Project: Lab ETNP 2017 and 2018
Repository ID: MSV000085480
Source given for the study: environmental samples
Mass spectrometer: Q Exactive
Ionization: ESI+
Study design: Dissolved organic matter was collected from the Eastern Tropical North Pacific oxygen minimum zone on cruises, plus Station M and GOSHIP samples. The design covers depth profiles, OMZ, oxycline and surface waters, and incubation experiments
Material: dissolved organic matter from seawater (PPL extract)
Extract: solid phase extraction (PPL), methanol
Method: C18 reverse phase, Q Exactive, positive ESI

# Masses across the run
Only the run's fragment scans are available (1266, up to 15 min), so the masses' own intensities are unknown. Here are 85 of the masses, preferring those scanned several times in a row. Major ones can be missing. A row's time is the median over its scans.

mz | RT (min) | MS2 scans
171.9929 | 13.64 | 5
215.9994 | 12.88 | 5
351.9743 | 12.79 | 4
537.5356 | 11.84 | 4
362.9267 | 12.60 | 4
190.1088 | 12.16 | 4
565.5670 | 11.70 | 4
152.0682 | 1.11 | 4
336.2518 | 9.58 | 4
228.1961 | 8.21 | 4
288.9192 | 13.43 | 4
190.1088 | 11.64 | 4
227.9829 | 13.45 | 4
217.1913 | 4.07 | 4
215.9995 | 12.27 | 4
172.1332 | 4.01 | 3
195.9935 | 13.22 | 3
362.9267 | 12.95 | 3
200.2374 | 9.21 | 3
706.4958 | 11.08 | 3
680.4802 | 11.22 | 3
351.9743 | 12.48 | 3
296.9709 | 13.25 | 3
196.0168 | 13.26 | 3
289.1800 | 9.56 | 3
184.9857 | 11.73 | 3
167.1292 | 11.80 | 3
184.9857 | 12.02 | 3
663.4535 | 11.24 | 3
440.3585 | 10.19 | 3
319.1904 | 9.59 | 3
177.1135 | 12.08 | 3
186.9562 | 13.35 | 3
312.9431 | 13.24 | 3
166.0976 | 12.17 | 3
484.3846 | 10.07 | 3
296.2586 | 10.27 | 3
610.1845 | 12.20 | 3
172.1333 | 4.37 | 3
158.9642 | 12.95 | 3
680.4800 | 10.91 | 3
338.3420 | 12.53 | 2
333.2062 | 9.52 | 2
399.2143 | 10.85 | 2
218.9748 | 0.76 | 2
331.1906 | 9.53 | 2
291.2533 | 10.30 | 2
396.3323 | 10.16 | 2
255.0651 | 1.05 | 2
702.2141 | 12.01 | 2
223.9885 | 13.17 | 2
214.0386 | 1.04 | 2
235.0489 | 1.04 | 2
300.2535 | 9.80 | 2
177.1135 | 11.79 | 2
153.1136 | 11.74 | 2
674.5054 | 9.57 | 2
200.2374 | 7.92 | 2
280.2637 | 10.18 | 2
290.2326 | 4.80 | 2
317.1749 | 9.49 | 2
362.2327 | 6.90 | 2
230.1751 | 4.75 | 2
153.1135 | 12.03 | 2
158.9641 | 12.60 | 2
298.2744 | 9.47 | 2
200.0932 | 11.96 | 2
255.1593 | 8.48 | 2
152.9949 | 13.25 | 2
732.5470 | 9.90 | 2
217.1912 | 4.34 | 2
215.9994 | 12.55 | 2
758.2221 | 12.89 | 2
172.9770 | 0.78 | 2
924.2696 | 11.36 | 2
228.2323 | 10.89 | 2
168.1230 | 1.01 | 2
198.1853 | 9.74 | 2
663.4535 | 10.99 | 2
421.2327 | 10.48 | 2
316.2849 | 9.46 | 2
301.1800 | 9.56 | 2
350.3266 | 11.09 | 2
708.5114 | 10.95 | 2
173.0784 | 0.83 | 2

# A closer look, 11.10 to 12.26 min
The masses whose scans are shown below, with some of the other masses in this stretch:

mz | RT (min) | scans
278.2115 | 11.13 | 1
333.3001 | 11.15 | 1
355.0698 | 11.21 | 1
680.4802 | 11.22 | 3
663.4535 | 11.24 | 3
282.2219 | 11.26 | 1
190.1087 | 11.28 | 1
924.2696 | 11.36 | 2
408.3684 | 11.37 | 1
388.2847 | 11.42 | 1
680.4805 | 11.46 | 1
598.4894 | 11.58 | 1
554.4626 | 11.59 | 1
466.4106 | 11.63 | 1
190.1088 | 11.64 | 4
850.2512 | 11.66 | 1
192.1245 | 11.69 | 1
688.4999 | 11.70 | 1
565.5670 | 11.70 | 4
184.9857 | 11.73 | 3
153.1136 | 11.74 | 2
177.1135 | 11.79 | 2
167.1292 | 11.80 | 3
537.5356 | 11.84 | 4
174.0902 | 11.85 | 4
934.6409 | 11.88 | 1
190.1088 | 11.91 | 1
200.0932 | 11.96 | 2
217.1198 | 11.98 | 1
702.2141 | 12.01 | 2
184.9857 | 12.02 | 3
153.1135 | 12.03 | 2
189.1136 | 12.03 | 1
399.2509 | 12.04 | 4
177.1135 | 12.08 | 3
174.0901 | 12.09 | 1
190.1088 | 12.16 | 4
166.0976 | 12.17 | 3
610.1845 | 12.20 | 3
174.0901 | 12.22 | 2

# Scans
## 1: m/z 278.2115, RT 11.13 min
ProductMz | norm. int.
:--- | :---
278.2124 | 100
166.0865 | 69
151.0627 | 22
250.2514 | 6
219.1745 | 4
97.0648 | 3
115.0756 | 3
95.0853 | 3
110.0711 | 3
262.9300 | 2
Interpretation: Best structure, with high confidence: 2-Ethylhexyl 4-(dimethylamino)benzoate, CCCCC(CC)COC(=O)c1ccc(N(C)C)cc1 (C17H27NO2, [M+H]+). Class: Benzene and substituted derivatives.
Structure candidates for C17H27NO2 [M+H]+, most likely first:
  2-Ethylhexyl 4-(dimethylamino)benzoate, CCCCC(CC)COC(=O)c1ccc(N(C)C)cc1, p=0.91
  not listed, p=0.09
Peaks:
  m/z 95.0853 C7H11+
  m/z 97.0648 C6H9O+
  m/z 115.0756 C6H11O2+
  m/z 151.0627 C8H9NO2+•
  m/z 166.0865 C9H12NO2+
  m/z 219.1745 C15H23O+ loss of C2H5NO
  m/z 278.2124 precursor

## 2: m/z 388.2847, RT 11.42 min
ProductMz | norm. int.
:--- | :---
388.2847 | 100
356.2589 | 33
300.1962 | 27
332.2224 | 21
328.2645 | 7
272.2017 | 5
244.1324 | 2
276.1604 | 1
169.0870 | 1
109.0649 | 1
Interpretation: Likely formula C24H37NO3 ([M+H]+, ion C24H38NO3+).
Peaks:
  m/z 272.2017 C18H26NO+
  m/z 276.1604 C16H22NO3+
  m/z 300.1962 C19H26NO2+ loss of C5H12O
  m/z 328.2645 C22H34NO+ loss of C2H4O2
  m/z 332.2224 C20H30NO3+ loss of C4H8
  m/z 356.2589 C23H34NO2+ loss of CH4O
  m/z 388.2847 precursor

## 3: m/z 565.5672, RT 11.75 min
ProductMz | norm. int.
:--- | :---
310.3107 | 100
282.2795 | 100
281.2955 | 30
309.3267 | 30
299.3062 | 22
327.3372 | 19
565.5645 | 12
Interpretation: [M+H]+ of C36H72N2O2; probably N-[2-(hexadecanoylamino)ethyl]octadecanamide, CCCCCCCCCCCCCCCCCC(=O)NCCNC(=O)CCCCCCCCCCCCCCC or a near isomer. Class: Fatty Acyls.
Peaks:
  m/z 281.2955 C18H37N2+
  m/z 282.2795 C18H36NO+
  m/z 299.3062 C18H39N2O+
  m/z 309.3267 C20H41N2+
  m/z 310.3107 C20H40NO+
  m/z 327.3372 C20H43N2O+
  m/z 565.5645 precursor

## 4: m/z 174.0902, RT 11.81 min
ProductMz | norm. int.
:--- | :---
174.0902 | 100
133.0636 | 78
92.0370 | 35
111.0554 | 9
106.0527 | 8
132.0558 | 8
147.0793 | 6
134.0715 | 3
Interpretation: Low-mass fragments fit 132.0558 C7H6N3+.

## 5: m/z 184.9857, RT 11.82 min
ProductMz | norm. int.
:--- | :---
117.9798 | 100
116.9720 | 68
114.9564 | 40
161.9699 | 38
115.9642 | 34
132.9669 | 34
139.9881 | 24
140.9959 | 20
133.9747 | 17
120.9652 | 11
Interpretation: Likely inorganic or metal-containing ion.

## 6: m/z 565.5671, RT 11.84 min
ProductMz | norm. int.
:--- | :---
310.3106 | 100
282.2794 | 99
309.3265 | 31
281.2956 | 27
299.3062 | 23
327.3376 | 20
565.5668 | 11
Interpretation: [M+H]+ of C36H72N2O2; probably N-[2-(hexadecanoylamino)ethyl]octadecanamide, CCCCCCCCCCCCCCCCCC(=O)NCCNC(=O)CCCCCCCCCCCCCCC or a near isomer. Class: Fatty Acyls.
Peaks:
  m/z 281.2956 C18H37N2+
  m/z 282.2794 C18H36NO+
  m/z 299.3062 C18H39N2O+
  m/z 309.3265 C20H41N2+
  m/z 310.3106 C20H40NO+
  m/z 327.3376 C20H43N2O+
  m/z 565.5668 precursor

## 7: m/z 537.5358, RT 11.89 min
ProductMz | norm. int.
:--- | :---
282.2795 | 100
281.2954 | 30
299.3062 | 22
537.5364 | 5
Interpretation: [M+H]+ of C34H68N2O2; probably N-[2-(hexadecanoylamino)ethyl]hexadecanamide, CCCCCCCCCCCCCCCC(=O)NCCNC(=O)CCCCCCCCCCCCCCC or a near isomer. Class: Fatty Acyls.
Peaks:
  m/z 281.2954 C18H37N2+
  m/z 282.2795 C18H36NO+
  m/z 299.3062 C18H39N2O+
  m/z 537.5364 precursor

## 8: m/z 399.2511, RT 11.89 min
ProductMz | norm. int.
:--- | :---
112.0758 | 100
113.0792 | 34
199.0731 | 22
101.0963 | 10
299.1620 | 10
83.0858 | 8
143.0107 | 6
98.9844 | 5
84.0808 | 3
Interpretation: Composition C18H40O7P+; not identified further. Some main peaks are unassigned, so the spectrum may be mixed.

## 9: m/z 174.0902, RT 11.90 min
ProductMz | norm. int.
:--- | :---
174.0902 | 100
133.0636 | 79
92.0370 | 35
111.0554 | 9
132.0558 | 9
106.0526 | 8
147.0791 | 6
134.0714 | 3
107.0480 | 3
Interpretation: Low-mass fragments fit 132.0558 C7H6N3+.

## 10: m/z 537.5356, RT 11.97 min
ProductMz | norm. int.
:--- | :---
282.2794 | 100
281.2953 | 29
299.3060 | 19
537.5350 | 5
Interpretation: [M+H]+ of C34H68N2O2; probably N-[2-(hexadecanoylamino)ethyl]hexadecanamide, CCCCCCCCCCCCCCCC(=O)NCCNC(=O)CCCCCCCCCCCCCCC or a near isomer. Class: Fatty Acyls.
Peaks:
  m/z 281.2953 C18H37N2+
  m/z 282.2794 C18H36NO+
  m/z 299.3060 C18H39N2O+
  m/z 537.5350 precursor

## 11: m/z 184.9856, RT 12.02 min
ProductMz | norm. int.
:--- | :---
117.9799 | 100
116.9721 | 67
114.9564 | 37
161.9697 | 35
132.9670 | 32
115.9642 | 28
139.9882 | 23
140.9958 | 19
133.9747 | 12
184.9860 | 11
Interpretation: Likely inorganic or metal-containing ion.

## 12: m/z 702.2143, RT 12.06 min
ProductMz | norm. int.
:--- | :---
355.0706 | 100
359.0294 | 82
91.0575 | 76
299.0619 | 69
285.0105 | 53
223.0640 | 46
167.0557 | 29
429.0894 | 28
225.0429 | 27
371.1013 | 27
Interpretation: Likely siloxane background ion.

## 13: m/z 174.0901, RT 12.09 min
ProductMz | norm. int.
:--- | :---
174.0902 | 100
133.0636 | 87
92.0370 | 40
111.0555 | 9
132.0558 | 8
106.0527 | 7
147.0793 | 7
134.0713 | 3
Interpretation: Low-mass fragments fit 132.0558 C7H6N3+.

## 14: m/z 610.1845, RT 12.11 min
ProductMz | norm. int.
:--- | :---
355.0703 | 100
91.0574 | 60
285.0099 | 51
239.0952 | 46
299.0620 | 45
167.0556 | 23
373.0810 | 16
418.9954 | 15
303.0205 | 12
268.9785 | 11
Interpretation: Likely siloxane background ion.

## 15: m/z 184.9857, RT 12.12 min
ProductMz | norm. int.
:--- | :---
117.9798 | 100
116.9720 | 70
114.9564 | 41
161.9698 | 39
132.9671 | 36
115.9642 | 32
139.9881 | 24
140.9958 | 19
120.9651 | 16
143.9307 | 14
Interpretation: Likely inorganic or metal-containing ion.

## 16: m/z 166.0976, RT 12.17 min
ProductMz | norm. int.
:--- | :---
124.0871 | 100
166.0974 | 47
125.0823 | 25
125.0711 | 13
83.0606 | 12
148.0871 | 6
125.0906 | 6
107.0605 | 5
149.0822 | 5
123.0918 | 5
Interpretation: Likely formula C8H11N3O ([M+H]+, ion C8H12N3O+).
Structure candidates for C8H11N3O [M+H]+, most likely first:
  N-(2,5-dimethylpyrimidin-4-yl)acetamide, CC(=O)Nc1nc(C)ncc1C (in silico), p=0.09
  CC(=O)Nc1cnc(C)nc1C (in silico), p=0.04
  CC(=O)Nc1nc(C)cnc1C (in silico), p=0.04
  not listed, p=0.83
Peaks:
  m/z 83.0606 C4H7N2+ loss of C4H5NO
  m/z 107.0605 C6H7N2+ loss of C2H5NO
  m/z 123.0918 C7H11N2+ loss of HNCO
  m/z 124.0871 C6H10N3+ loss of C2H2O
  m/z 125.0711 C6H9N2O+ loss of C2H3N
  m/z 148.0871 C8H10N3+ loss of H2O
  m/z 166.0974 precursor

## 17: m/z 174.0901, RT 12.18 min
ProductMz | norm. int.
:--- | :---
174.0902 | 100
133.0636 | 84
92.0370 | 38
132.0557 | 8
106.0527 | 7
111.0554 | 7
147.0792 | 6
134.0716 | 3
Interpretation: Low-mass fragments fit 132.0557 C7H6N3+.

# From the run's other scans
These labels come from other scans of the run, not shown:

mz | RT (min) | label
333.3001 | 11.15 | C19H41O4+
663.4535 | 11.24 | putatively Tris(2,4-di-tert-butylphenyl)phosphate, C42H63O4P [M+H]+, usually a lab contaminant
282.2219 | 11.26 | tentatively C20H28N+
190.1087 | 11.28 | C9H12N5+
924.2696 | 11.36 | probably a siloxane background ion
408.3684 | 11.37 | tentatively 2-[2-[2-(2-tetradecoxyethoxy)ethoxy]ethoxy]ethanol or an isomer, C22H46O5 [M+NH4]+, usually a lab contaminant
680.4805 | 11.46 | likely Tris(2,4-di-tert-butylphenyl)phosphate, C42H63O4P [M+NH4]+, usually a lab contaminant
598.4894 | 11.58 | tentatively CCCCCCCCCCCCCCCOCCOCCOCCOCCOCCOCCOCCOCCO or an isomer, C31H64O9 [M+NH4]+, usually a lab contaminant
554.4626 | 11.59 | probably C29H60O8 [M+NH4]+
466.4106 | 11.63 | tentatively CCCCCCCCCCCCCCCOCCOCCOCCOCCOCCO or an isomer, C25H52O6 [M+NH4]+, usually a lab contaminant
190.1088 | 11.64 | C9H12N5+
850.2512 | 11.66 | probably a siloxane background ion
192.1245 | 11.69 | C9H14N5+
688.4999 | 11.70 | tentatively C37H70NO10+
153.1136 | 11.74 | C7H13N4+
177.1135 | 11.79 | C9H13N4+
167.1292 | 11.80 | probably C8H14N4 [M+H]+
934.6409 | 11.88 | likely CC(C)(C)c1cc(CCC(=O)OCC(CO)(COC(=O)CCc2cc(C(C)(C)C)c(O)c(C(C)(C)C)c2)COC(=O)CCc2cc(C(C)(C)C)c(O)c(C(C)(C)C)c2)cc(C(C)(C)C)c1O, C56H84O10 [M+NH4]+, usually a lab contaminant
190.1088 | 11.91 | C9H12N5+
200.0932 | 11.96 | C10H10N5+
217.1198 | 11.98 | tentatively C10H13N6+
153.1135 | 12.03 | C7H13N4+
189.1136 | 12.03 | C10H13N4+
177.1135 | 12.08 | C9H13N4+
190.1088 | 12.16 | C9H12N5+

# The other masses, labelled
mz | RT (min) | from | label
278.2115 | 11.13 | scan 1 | 2-Ethylhexyl 4-(dimethylamino)benzoate, C17H27NO2 [M+H]+
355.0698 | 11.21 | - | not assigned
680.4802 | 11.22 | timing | probably [M+NH4]+ of the molecule that gives 663.4535 (putatively Tris(2,4-di-tert-butylphenyl)phosphate), usually a lab contaminant
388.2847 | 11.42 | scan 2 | probably C24H37NO3 [M+H]+
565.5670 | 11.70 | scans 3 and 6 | likely N-[2-(hexadecanoylamino)ethyl]octadecanamide or an isomer, C36H72N2O2 [M+H]+, usually a lab contaminant
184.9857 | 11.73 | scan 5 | probably an inorganic or metal-containing ion
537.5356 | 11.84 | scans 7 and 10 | likely N-[2-(hexadecanoylamino)ethyl]hexadecanamide or an isomer, C34H68N2O2 [M+H]+, usually a lab contaminant
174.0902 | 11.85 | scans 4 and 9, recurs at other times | not assigned (perhaps background, or a peak's tail)
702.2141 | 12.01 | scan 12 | probably a siloxane background ion
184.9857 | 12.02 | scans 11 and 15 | probably an inorganic or metal-containing ion
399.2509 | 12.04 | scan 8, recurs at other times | probably C18H40O7P+ (the spectrum may be mixed) (perhaps background, or a peak's tail)
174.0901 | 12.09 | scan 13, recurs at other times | not assigned (perhaps background, or a peak's tail)
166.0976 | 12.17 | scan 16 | probably C8H11N3O [M+H]+
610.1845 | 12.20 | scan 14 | probably a siloxane background ion
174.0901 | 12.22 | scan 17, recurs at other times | not assigned (perhaps background, or a peak's tail)

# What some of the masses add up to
- At 11.24 min, 2 masses probably come from one molecule, putatively Tris(2,4-di-tert-butylphenyl)phosphate (C42H63O4P), usually a lab contaminant: 663.4535 [M+H]+ and 680.4802 [M+NH4]+.